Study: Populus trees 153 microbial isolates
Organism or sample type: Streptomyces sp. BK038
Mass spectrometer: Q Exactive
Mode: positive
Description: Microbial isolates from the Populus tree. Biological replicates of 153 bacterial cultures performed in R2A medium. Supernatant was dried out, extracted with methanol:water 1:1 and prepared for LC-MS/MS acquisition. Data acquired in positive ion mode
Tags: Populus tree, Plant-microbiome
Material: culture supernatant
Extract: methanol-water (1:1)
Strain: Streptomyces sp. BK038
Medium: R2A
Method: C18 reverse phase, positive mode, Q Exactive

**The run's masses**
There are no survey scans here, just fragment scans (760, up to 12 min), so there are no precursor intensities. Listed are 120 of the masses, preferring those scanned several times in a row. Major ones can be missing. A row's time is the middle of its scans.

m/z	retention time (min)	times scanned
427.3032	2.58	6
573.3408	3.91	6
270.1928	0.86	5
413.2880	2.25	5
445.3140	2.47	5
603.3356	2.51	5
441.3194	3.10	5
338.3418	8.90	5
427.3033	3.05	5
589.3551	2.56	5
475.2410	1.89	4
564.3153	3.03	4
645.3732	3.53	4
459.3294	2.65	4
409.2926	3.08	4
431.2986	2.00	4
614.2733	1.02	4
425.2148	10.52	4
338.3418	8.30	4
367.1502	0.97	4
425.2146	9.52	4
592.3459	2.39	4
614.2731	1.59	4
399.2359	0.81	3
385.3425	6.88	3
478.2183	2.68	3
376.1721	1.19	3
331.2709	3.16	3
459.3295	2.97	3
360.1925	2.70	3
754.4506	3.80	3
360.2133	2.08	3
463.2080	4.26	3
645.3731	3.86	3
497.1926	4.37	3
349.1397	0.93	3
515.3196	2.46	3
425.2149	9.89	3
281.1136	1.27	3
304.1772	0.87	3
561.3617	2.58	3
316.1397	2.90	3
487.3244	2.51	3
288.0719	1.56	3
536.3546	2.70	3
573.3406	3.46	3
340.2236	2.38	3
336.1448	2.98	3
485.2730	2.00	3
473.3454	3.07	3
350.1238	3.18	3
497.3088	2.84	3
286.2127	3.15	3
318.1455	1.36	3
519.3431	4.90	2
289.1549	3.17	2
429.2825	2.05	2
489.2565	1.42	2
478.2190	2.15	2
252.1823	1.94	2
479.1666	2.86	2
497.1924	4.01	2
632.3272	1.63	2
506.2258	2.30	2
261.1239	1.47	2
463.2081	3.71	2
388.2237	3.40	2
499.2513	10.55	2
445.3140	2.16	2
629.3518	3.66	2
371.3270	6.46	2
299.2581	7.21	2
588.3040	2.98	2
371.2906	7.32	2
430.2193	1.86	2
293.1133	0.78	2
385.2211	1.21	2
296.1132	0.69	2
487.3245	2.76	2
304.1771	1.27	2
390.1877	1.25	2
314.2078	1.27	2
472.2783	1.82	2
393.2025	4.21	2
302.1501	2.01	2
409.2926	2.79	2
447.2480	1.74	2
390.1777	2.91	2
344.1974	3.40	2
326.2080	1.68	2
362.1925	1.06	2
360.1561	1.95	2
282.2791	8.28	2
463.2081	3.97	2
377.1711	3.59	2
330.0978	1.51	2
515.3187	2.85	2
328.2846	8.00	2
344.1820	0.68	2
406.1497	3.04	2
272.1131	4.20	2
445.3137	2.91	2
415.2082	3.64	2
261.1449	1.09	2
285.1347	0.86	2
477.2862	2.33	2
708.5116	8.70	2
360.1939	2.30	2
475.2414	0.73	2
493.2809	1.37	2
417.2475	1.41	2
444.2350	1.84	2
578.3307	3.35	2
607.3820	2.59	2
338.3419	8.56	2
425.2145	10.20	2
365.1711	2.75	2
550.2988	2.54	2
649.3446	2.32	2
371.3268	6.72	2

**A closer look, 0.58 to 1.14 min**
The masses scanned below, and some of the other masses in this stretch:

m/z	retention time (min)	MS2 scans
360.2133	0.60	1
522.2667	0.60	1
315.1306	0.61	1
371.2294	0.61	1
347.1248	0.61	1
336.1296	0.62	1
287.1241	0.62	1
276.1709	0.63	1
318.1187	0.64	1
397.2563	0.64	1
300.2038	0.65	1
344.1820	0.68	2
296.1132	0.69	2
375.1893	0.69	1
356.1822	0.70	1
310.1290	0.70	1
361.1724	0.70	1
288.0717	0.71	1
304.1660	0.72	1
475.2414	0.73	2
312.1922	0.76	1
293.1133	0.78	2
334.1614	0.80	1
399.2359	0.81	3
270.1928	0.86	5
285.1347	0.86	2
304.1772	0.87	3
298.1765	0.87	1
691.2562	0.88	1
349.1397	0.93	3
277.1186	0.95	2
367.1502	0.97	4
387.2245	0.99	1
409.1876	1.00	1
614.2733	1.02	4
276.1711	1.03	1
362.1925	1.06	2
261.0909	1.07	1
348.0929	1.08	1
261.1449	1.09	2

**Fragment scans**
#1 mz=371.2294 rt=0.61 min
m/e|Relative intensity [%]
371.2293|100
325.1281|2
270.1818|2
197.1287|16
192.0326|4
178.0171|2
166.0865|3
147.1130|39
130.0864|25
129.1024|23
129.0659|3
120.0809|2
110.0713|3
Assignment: Likely formula C17H30N4O5 ([M+H]+, ion C17H31N4O5+). Class: Polypeptides.
Ranked candidates for C17H30N4O5 [M+H]+: Pyroglutamylisoleucyllysine, CCC(C)C(NC(=O)C1CCC(=O)N1)C(=O)NC(CCCCN)C(=O)O 0.24; PyroGlu-Leu-Lys, CC(C)CC(NC(=O)C1CCC(=O)N1)C(=O)NC(CCCCN)C(=O)O 0.18; something else 0.58
Peaks: 110.0713: C5H8N3+; 120.0809: C8H10N+; 129.0659: C5H9N2O2+; 130.0864: C6H12NO2+; 147.1130: C6H15N2O2+; 166.0865: C9H12NO2+; 197.1287: C10H17N2O2+; 270.1818: C13H24N3O3+; 371.2293: C17H31N4O5+ precursor

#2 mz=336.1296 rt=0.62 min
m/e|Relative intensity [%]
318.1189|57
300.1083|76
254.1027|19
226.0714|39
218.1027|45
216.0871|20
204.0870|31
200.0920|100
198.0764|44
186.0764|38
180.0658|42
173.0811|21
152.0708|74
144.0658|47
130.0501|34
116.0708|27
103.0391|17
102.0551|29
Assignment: Composition C13H22NO9+; not identified further.
Peaks: 102.0551: C4H8NO2+; 103.0391: C4H7O3+; 116.0708: C5H10NO2+; 130.0501: C5H8NO3+; 144.0658: C6H10NO3+; 152.0708: C8H10NO2+; 173.0811: C8H13O4+; 180.0658: C9H10NO3+; 186.0764: C8H12NO4+; 198.0764: C9H12NO4+; 200.0920: C9H14NO4+; 204.0870: C8H14NO5+; 216.0871: C9H14NO5+; 218.1027: C9H16NO5+; 226.0714: C10H12NO5+; 254.1027: C12H16NO5+; 300.1083: C13H18NO7+ (loss of 2 H2O); 318.1189: C13H20NO8+ (loss of H2O)

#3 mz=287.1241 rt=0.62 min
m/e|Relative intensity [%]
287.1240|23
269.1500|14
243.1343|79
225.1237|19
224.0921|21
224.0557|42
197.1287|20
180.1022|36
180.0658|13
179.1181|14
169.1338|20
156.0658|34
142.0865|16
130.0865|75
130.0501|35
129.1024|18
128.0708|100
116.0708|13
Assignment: Composition C12H19N2O6+; not identified further.
Peaks: 116.0708: C5H10NO2+; 128.0708: C6H10NO2+; 130.0501: C5H8NO3+; 130.0865: C6H12NO2+; 142.0865: C7H12NO2+; 156.0658: C7H10NO3+; 169.1338: C9H17N2O+; 179.1181: C10H15N2O+; 180.0658: C9H10NO3+; 180.1022: C10H14NO2+; 197.1287: C10H17N2O2+ (loss of C2H2O4); 224.0557: C10H10NO5+; 224.0921: C11H14NO4+ (loss of CH5NO2); 225.1237: C11H17N2O3+ (loss of CH2O3); 243.1343: C11H19N2O4+ (loss of CO2); 287.1240: C12H19N2O6+ precursor

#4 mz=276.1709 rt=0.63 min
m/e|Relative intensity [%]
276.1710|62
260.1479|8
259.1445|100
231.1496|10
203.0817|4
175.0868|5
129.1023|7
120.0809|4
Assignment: Likely formula C15H21N3O2 ([M+H]+, ion C15H22N3O2+).
Ranked candidates for C15H21N3O2 [M+H]+: 3-(4-aminobutyl)-6-benzylpiperazine-2,5-dione, NCCCCC1NC(=O)C(Cc2ccccc2)NC1=O 0.39; something else 0.61
Peaks: 120.0809: C8H10N+; 175.0868: C10H11N2O+; 203.0817: C11H11N2O2+ (loss of C4H11N); 231.1496: C14H19N2O+ (loss of CH3NO); 259.1445: C15H19N2O2+ (loss of NH3); 276.1710: C15H22N3O2+ precursor

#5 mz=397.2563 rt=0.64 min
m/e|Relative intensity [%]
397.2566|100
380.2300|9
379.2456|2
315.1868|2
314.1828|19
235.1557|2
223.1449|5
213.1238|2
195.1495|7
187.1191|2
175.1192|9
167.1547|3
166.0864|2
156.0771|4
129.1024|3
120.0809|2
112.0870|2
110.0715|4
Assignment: Likely formula C18H32N6O4 ([M+H]+, ion C18H33N6O4+).
Peaks: 110.0715: C5H8N3+; 112.0870: C5H10N3+; 120.0809: C8H10N+; 156.0771: C6H10N3O2+; 166.0864: C9H12NO2+; 167.1547: C10H19N2+; 175.1192: C6H15N4O2+; 187.1191: C7H15N4O2+; 195.1495: C11H19N2O+; 213.1238: C10H17N2O3+; 223.1449: C12H19N2O2+; 235.1557: C12H19N4O+; 314.1828: C13H24N5O4+ (loss of C5H9N); 379.2456: C18H31N6O3+ (loss of H2O); 380.2300: C18H30N5O4+ (loss of NH3); 397.2566: C18H33N6O4+ precursor

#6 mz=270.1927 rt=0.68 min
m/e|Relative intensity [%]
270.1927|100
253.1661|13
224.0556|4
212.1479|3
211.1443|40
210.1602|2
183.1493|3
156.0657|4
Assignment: Likely formula C12H23N5O2 ([M+H]+, ion C12H24N5O2+).
Ranked candidates for C12H23N5O2 [M+H]+: cyclo(L-Leu-Arg), CC(C)CC1NC(=O)C(CCCNC(=N)N)NC1=O 0.43; CCC(C)C1NC(=O)C(CCCNC(=N)N)NC1=O (in silico) 0.04; something else 0.53
Peaks: 183.1493: C10H19N2O+ (loss of C2H5N3O); 210.1602: C11H20N3O+ (loss of CH4N2O); 211.1443: C11H19N2O2+ (loss of CH5N3); 253.1661: C12H21N4O2+ (loss of NH3); 270.1927: C12H24N5O2+ precursor

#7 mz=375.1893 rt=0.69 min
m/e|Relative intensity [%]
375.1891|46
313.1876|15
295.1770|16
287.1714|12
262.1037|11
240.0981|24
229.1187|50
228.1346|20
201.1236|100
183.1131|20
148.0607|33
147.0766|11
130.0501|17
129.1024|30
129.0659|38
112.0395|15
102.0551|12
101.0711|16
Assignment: Likely formula C15H26N4O7 ([M+H]+, ion C15H27N4O7+).
Peaks: 101.0711: C4H9N2O+; 102.0551: C4H8NO2+; 112.0395: C5H6NO2+; 129.0659: C5H9N2O2+; 130.0501: C5H8NO3+; 147.0766: C5H11N2O3+; 148.0607: C5H10NO4+; 183.1131: C9H15N2O2+; 201.1236: C9H17N2O3+; 228.1346: C10H18N3O3+; 229.1187: C10H17N2O4+; 240.0981: C10H14N3O4+; 262.1037: C9H16N3O6+; 287.1714: C12H23N4O4+ (loss of C3H4O3); 295.1770: C14H23N4O3+ (loss of CH4O4); 313.1876: C14H25N4O4+ (loss of CH2O3); 375.1891: C15H27N4O7+ precursor

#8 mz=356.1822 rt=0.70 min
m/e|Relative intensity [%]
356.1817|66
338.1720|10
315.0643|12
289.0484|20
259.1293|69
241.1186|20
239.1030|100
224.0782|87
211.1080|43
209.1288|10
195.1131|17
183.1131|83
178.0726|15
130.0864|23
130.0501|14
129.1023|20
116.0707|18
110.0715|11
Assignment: Likely formula C16H25N3O6 ([M+H]+, ion C16H26N3O6+).
Peaks: 110.0715: C5H8N3+; 116.0707: C5H10NO2+; 130.0501: C5H8NO3+; 130.0864: C6H12NO2+; 183.1131: C9H15N2O2+; 195.1131: C10H15N2O2+; 209.1288: C11H17N2O2+; 211.1080: C10H15N2O3+; 239.1030: C11H15N2O4+; 241.1186: C11H17N2O4+; 259.1293: C11H19N2O5+ (loss of C5H7NO); 338.1720: C16H24N3O5+ (loss of H2O); 356.1817: C16H26N3O6+ precursor

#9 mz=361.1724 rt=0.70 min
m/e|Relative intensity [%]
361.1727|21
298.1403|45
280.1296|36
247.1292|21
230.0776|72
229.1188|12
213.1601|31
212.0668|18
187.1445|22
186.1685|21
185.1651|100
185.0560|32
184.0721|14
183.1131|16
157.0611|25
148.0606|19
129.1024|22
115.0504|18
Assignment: Likely formula C14H24N4O7 ([M+H]+, ion C14H25N4O7+).
Peaks: 115.0504: C4H7N2O2+; 148.0606: C5H10NO4+; 157.0611: C6H9N2O3+; 183.1131: C9H15N2O2+; 185.0560: C7H9N2O4+; 185.1651: C10H21N2O+; 187.1445: C9H19N2O2+; 212.0668: C8H10N3O4+; 213.1601: C11H21N2O2+; 229.1188: C10H17N2O4+; 230.0776: C8H12N3O5+; 247.1292: C10H19N2O5+; 280.1296: C13H18N3O4+; 298.1403: C13H20N3O5+ (loss of CH5NO2); 361.1727: C14H25N4O7+ precursor

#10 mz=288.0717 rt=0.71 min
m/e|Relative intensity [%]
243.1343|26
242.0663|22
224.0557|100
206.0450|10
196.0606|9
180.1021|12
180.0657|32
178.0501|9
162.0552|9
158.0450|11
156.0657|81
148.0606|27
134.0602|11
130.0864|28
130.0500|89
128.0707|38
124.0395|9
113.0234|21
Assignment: Composition C11H14NO8+; not identified further.
Peaks: 113.0234: C5H5O3+; 124.0395: C6H6NO2+; 128.0707: C6H10NO2+; 130.0500: C5H8NO3+; 134.0602: C8H8NO+; 148.0606: C5H10NO4+; 156.0657: C7H10NO3+; 158.0450: C6H8NO4+; 162.0552: C9H8NO2+; 178.0501: C9H8NO3+; 180.0657: C9H10NO3+; 196.0606: C9H10NO4+ (loss of C2H4O4); 206.0450: C10H8NO4+; 224.0557: C10H10NO5+ (loss of CH2O2 + H2O); 242.0663: C10H12NO6+ (loss of CH2O2)

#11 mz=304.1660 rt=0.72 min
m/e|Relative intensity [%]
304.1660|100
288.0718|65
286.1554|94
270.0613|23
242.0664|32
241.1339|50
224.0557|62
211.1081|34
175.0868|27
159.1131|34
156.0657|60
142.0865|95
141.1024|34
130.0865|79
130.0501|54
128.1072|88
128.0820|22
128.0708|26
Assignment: Likely formula C16H21N3O3 ([M+H]+, ion C16H22N3O3+).
Peaks: 128.0708: C6H10NO2+; 128.0820: C5H10N3O+; 128.1072: C7H14NO+; 130.0501: C5H8NO3+; 130.0865: C6H12NO2+; 141.1024: C7H13N2O+; 142.0865: C7H12NO2+; 156.0657: C7H10NO3+; 159.1131: C7H15N2O2+; 175.0868: C10H11N2O+; 211.1081: C10H15N2O3+ (loss of C6H7N); 241.1339: C15H17N2O+ (loss of CH5NO2); 286.1554: C16H20N3O2+ (loss of H2O); 304.1660: C16H22N3O3+ precursor

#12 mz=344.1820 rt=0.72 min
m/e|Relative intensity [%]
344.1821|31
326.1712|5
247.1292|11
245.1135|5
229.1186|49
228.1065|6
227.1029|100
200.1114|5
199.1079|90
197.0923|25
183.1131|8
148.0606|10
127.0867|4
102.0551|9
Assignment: Likely formula C15H25N3O6 ([M+H]+, ion C15H26N3O6+).
Ranked candidates for C15H25N3O6 [M+H]+: Pro-Glu-Val, CC(C)C(NC(=O)C(CCC(=O)O)NC(=O)C1CCCN1)C(=O)O 0.43; something else 0.57
Peaks: 102.0551: C4H8NO2+; 127.0867: C6H11N2O+; 148.0606: C5H10NO4+; 183.1131: C9H15N2O2+; 197.0923: C9H13N2O3+; 199.1079: C9H15N2O3+; 227.1029: C10H15N2O4+; 229.1186: C10H17N2O4+; 245.1135: C10H17N2O5+ (loss of C5H9NO); 247.1292: C10H19N2O5+ (loss of C5H7NO); 326.1712: C15H24N3O5+ (loss of H2O); 344.1821: C15H26N3O6+ precursor

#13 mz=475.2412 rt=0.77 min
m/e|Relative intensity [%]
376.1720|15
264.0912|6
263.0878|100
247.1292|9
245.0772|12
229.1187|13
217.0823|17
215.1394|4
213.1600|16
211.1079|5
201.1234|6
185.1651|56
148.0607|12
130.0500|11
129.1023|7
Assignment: Likely formula C20H34N4O9 ([M+H]+, ion C20H35N4O9+).
Peaks: 130.0500: C5H8NO3+; 148.0607: C5H10NO4+; 185.1651: C10H21N2O+; 201.1234: C9H17N2O3+; 211.1079: C10H15N2O3+; 213.1600: C11H21N2O2+; 215.1394: C10H19N2O3+; 217.0823: C8H13N2O5+; 229.1187: C10H17N2O4+; 245.0772: C9H13N2O6+; 247.1292: C10H19N2O5+; 263.0878: C9H15N2O7+; 376.1720: C15H26N3O8+ (loss of C5H9NO)

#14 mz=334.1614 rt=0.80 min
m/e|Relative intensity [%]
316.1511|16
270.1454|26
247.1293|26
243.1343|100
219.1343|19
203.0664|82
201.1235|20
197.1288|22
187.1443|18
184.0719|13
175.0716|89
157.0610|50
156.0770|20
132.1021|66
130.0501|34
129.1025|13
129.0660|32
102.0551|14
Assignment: Likely formula C13H23N3O7 ([M+H]+, ion C13H24N3O7+).
Peaks: 102.0551: C4H8NO2+; 129.0660: C5H9N2O2+; 130.0501: C5H8NO3+; 132.1021: C6H14NO2+; 156.0770: C6H10N3O2+; 157.0610: C6H9N2O3+; 175.0716: C6H11N2O4+; 184.0719: C7H10N3O3+; 187.1443: C9H19N2O2+; 197.1288: C10H17N2O2+; 201.1235: C9H17N2O3+; 203.0664: C7H11N2O5+; 219.1343: C9H19N2O4+; 243.1343: C11H19N2O4+ (loss of C2H5NO3); 247.1293: C10H19N2O5+ (loss of C3H5NO2); 270.1454: C12H20N3O4+ (loss of CH2O2 + H2O); 316.1511: C13H22N3O6+ (loss of H2O)

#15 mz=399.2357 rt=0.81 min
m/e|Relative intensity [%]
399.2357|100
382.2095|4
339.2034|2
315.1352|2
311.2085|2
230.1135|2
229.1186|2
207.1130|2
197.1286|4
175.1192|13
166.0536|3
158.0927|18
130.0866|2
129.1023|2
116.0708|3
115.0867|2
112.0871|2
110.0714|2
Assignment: Likely formula C17H30N6O5 ([M+H]+, ion C17H31N6O5+).
Peaks: 110.0714: C5H8N3+; 112.0871: C5H10N3+; 115.0867: C5H11N2O+; 116.0708: C5H10NO2+; 130.0866: C6H12NO2+; 158.0927: C6H12N3O2+; 166.0536: C11H6N2+•; 175.1192: C6H15N4O2+; 197.1286: C10H17N2O2+; 207.1130: C11H15N2O2+; 229.1186: C10H17N2O4+; 230.1135: C9H16N3O4+; 311.2085: C15H27N4O3+ (loss of C2H4N2O2); 339.2034: C16H27N4O4+ (loss of CH4N2O); 382.2095: C17H28N5O5+ (loss of NH3); 399.2357: C17H31N6O5+ precursor

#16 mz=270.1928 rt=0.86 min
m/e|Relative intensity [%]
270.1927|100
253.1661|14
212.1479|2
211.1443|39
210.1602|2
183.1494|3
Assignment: Likely formula C12H23N5O2 ([M+H]+, ion C12H24N5O2+).
Ranked candidates for C12H23N5O2 [M+H]+: cyclo(L-Leu-Arg), CC(C)CC1NC(=O)C(CCCNC(=N)N)NC1=O 0.43; CCC(C)C1NC(=O)C(CCCNC(=N)N)NC1=O (in silico) 0.04; something else 0.53
Peaks: 183.1494: C10H19N2O+ (loss of C2H5N3O); 210.1602: C11H20N3O+ (loss of CH4N2O); 211.1443: C11H19N2O2+ (loss of CH5N3); 253.1661: C12H21N4O2+ (loss of NH3); 270.1927: C12H24N5O2+ precursor

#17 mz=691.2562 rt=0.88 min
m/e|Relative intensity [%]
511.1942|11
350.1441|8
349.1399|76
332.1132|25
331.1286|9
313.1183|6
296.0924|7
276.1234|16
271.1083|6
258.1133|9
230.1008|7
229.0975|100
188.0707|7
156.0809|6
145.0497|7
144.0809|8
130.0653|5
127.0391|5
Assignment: Likely formula C29H42N2O17 ([M+H]+, ion C29H43N2O17+).
Peaks: 127.0391: C6H7O3+; 130.0653: C9H8N+; 144.0809: C10H10N+; 145.0497: C6H9O4+; 156.0809: C11H10N+; 188.0707: C11H10NO2+; 229.0975: C13H13N2O2+; 258.1133: C15H16NO3+; 271.1083: C15H15N2O3+; 276.1234: C15H18NO4+; 296.0924: C17H14NO4+; 313.1183: C17H17N2O4+; 331.1286: C17H19N2O5+; 332.1132: C17H18NO6+; 349.1399: C17H21N2O6+; 511.1942: C23H31N2O11+

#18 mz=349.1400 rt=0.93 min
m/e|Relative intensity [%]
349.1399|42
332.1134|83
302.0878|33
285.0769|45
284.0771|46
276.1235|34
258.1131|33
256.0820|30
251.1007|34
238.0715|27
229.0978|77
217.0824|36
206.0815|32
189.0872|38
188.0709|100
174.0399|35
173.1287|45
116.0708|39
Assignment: Composition C17H21N2O6+; not identified further.
Peaks: 116.0708: C5H10NO2+; 174.0399: C6H8NO5+; 188.0709: C11H10NO2+; 189.0872: C7H13N2O4+; 206.0815: C11H12NO3+; 217.0824: C8H13N2O5+; 229.0978: C13H13N2O2+; 238.0715: C11H12NO5+; 256.0820: C11H14NO6+ (loss of C6H7N); 258.1131: C15H16NO3+ (loss of C2H5NO3); 276.1235: C15H18NO4+ (loss of C2H3NO2); 285.0769: C16H13O5+; 332.1134: C17H18NO6+ (loss of NH3); 349.1399: C17H21N2O6+ precursor

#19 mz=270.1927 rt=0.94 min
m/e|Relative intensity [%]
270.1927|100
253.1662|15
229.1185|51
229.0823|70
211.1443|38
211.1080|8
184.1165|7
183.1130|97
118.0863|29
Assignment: Likely formula C12H23N5O2 ([M+H]+, ion C12H24N5O2+).
Ranked candidates for C12H23N5O2 [M+H]+: cyclo(L-Leu-Arg), CC(C)CC1NC(=O)C(CCCNC(=N)N)NC1=O 0.27; CCC(C)C1NC(=O)C(CCCNC(=N)N)NC1=O (in silico) 0.03; something else 0.70
Peaks: 118.0863: C5H12NO2+; 183.1130: C9H15N2O2+ (loss of C3H9N3); 211.1443: C11H19N2O2+ (loss of CH5N3); 253.1662: C12H21N4O2+ (loss of NH3); 270.1927: C12H24N5O2+ precursor

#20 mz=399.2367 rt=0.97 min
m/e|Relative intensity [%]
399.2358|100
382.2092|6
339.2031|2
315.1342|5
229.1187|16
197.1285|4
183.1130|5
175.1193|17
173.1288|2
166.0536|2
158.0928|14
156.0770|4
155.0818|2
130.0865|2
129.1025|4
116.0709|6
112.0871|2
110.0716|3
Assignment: Likely formula C17H30N6O5 ([M+H]+, ion C17H31N6O5+).
Peaks: 110.0716: C5H8N3+; 112.0871: C5H10N3+; 116.0709: C5H10NO2+; 130.0865: C6H12NO2+; 155.0818: C7H11N2O2+; 156.0770: C6H10N3O2+; 158.0928: C6H12N3O2+; 166.0536: C11H6N2+•; 173.1288: C8H17N2O2+; 175.1193: C6H15N4O2+; 183.1130: C9H15N2O2+; 197.1285: C10H17N2O2+; 229.1187: C10H17N2O4+; 339.2031: C16H27N4O4+ (loss of CH4N2O); 382.2092: C17H28N5O5+ (loss of NH3); 399.2358: C17H31N6O5+ precursor

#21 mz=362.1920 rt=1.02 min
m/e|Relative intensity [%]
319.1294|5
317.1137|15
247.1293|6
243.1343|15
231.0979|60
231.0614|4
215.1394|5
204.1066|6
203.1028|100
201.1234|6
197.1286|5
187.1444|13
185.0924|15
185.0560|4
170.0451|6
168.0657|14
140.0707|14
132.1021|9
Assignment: Likely formula C15H27N3O7 ([M+H]+, ion C15H28N3O7+).
Peaks: 132.1021: C6H14NO2+; 140.0707: C7H10NO2+; 168.0657: C8H10NO3+; 170.0451: C7H8NO4+; 185.0560: C7H9N2O4+; 185.0924: C8H13N2O3+; 187.1444: C9H19N2O2+; 197.1286: C10H17N2O2+; 201.1234: C9H17N2O3+; 203.1028: C8H15N2O4+; 215.1394: C10H19N2O3+; 231.0614: C8H11N2O6+; 231.0979: C9H15N2O5+; 243.1343: C11H19N2O4+; 247.1293: C10H19N2O5+

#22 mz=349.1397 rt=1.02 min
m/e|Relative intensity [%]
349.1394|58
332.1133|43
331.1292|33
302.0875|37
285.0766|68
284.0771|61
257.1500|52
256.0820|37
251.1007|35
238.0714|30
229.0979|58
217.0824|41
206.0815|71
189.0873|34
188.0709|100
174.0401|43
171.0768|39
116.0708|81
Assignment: Composition C17H21N2O6+; not identified further.
Peaks: 116.0708: C5H10NO2+; 171.0768: C7H11N2O3+; 174.0401: C6H8NO5+; 188.0709: C11H10NO2+; 189.0873: C7H13N2O4+; 206.0815: C11H12NO3+; 217.0824: C8H13N2O5+; 229.0979: C13H13N2O2+; 238.0714: C11H12NO5+; 256.0820: C11H14NO6+ (loss of C6H7N); 285.0766: C16H13O5+; 331.1292: C17H19N2O5+ (loss of H2O); 332.1133: C17H18NO6+ (loss of NH3); 349.1394: C17H21N2O6+ precursor

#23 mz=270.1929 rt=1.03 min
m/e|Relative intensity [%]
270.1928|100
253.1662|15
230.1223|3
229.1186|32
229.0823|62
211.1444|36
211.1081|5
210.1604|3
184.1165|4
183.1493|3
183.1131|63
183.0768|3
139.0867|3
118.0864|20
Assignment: Likely formula C12H23N5O2 ([M+H]+, ion C12H24N5O2+).
Ranked candidates for C12H23N5O2 [M+H]+: cyclo(L-Leu-Arg), CC(C)CC1NC(=O)C(CCCNC(=N)N)NC1=O 0.27; CCC(C)C1NC(=O)C(CCCNC(=N)N)NC1=O (in silico) 0.03; something else 0.70
Peaks: 118.0864: C5H12NO2+; 139.0867: C7H11N2O+; 183.1131: C9H15N2O2+ (loss of C3H9N3); 183.1493: C10H19N2O+ (loss of C2H5N3O); 210.1604: C11H20N3O+ (loss of CH4N2O); 211.1444: C11H19N2O2+ (loss of CH5N3); 253.1662: C12H21N4O2+ (loss of NH3); 270.1928: C12H24N5O2+ precursor

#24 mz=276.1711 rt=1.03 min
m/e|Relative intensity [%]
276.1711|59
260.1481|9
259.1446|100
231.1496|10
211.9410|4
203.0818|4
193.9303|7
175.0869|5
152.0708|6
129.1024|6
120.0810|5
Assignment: Likely formula C15H21N3O2 ([M+H]+, ion C15H22N3O2+).
Ranked candidates for C15H21N3O2 [M+H]+: 3-(4-aminobutyl)-6-benzylpiperazine-2,5-dione, NCCCCC1NC(=O)C(Cc2ccccc2)NC1=O 0.39; something else 0.61
Peaks: 120.0810: C8H10N+; 152.0708: C8H10NO2+; 175.0869: C10H11N2O+; 203.0818: C11H11N2O2+ (loss of C4H11N); 231.1496: C14H19N2O+ (loss of CH3NO); 259.1446: C15H19N2O2+ (loss of NH3); 276.1711: C15H22N3O2+ precursor

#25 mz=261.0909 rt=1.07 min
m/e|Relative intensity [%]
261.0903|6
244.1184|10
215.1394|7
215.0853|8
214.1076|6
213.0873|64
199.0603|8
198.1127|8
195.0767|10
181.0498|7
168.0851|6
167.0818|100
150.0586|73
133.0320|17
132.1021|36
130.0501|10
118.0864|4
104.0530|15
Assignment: Likely formula C10H16N2O4S ([M+H]+, ion C10H17N2O4S+).
Peaks: 104.0530: C4H10NS+; 118.0864: C5H12NO2+; 130.0501: C5H8NO3+; 132.1021: C6H14NO2+; 133.0320: C5H9O2S+; 150.0586: C5H12NO2S+; 167.0818: C8H11N2O2+ (loss of C2H6O2S); 181.0498: C9H9O4+; 195.0767: C9H11N2O3+; 198.1127: C10H16NO3+ (loss of HNOS); 213.0873: C9H13N2O4+ (loss of CH4S); 214.1076: C10H16NO4+ (loss of HNS); 215.0853: C9H15N2O2S+ (loss of CH2O2); 261.0903: C10H17N2O4S+ precursor

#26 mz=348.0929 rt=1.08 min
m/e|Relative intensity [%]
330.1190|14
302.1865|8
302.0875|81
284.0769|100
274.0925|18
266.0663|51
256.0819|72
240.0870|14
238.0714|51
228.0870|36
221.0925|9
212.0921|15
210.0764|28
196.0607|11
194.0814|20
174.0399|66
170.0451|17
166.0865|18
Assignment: Tentative composition C13H18NO10+.
Peaks: 166.0865: C9H12NO2+; 170.0451: C7H8NO4+; 174.0399: C6H8NO5+; 194.0814: C10H12NO3+; 196.0607: C9H10NO4+; 210.0764: C10H12NO4+; 212.0921: C10H14NO4+; 228.0870: C10H14NO5+; 238.0714: C11H12NO5+; 240.0870: C11H14NO5+; 256.0819: C11H14NO6+ (loss of C2H4O4); 266.0663: C12H12NO6+; 274.0925: C11H16NO7+ (loss of C2H2O3); 284.0769: C12H14NO7+ (loss of CH2O2 + H2O); 302.0875: C12H16NO8+ (loss of CH2O2)

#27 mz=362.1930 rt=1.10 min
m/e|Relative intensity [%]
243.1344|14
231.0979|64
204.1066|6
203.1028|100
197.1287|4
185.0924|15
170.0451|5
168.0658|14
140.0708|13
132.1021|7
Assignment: Likely formula C15H27N3O7 ([M+H]+, ion C15H28N3O7+).
Peaks: 132.1021: C6H14NO2+; 140.0708: C7H10NO2+; 168.0658: C8H10NO3+; 170.0451: C7H8NO4+; 185.0924: C8H13N2O3+; 197.1287: C10H17N2O2+; 203.1028: C8H15N2O4+; 231.0979: C9H15N2O5+; 243.1344: C11H19N2O4+

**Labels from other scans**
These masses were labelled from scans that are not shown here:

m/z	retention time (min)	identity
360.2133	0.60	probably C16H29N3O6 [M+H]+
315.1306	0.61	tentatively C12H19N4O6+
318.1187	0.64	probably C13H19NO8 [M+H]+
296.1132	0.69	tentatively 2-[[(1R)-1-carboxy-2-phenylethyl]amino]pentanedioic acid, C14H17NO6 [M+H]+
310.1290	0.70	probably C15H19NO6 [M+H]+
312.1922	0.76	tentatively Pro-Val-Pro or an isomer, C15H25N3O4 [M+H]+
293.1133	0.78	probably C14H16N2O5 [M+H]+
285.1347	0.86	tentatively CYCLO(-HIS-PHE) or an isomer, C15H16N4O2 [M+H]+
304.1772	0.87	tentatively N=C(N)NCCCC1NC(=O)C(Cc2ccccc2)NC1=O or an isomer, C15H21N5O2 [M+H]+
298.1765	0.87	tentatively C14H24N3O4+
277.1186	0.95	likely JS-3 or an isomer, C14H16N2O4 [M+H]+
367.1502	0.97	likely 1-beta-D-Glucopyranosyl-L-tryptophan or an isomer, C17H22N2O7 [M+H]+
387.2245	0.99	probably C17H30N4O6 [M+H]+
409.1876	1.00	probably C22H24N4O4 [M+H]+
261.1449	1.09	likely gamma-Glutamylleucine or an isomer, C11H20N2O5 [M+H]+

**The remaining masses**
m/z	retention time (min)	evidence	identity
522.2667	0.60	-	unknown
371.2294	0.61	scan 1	probably C17H30N4O5 [M+H]+
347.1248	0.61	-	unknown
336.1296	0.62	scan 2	C13H22NO9+
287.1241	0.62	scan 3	C12H19N2O6+
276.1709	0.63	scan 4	probably C15H21N3O2 [M+H]+
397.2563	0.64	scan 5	probably C18H32N6O4 [M+H]+
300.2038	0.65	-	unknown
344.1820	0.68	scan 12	probably C15H25N3O6 [M+H]+
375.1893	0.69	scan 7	probably C15H26N4O7 [M+H]+
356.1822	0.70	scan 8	probably C16H25N3O6 [M+H]+
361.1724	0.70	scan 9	probably C14H24N4O7 [M+H]+
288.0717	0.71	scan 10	C11H14NO8+
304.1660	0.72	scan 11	probably C16H21N3O3 [M+H]+
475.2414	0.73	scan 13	probably C20H34N4O9 [M+H]+
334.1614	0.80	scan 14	probably C13H23N3O7 [M+H]+
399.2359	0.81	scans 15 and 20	probably C17H30N6O5 [M+H]+
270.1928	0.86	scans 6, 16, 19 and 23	probably C12H23N5O2 [M+H]+
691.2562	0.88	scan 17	probably C29H42N2O17 [M+H]+
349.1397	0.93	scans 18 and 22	C17H21N2O6+
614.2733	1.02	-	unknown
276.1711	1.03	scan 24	probably C15H21N3O2 [M+H]+
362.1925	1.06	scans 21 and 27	probably C15H27N3O7 [M+H]+
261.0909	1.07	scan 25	probably C10H16N2O4S [M+H]+
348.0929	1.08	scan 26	tentatively C13H18NO10+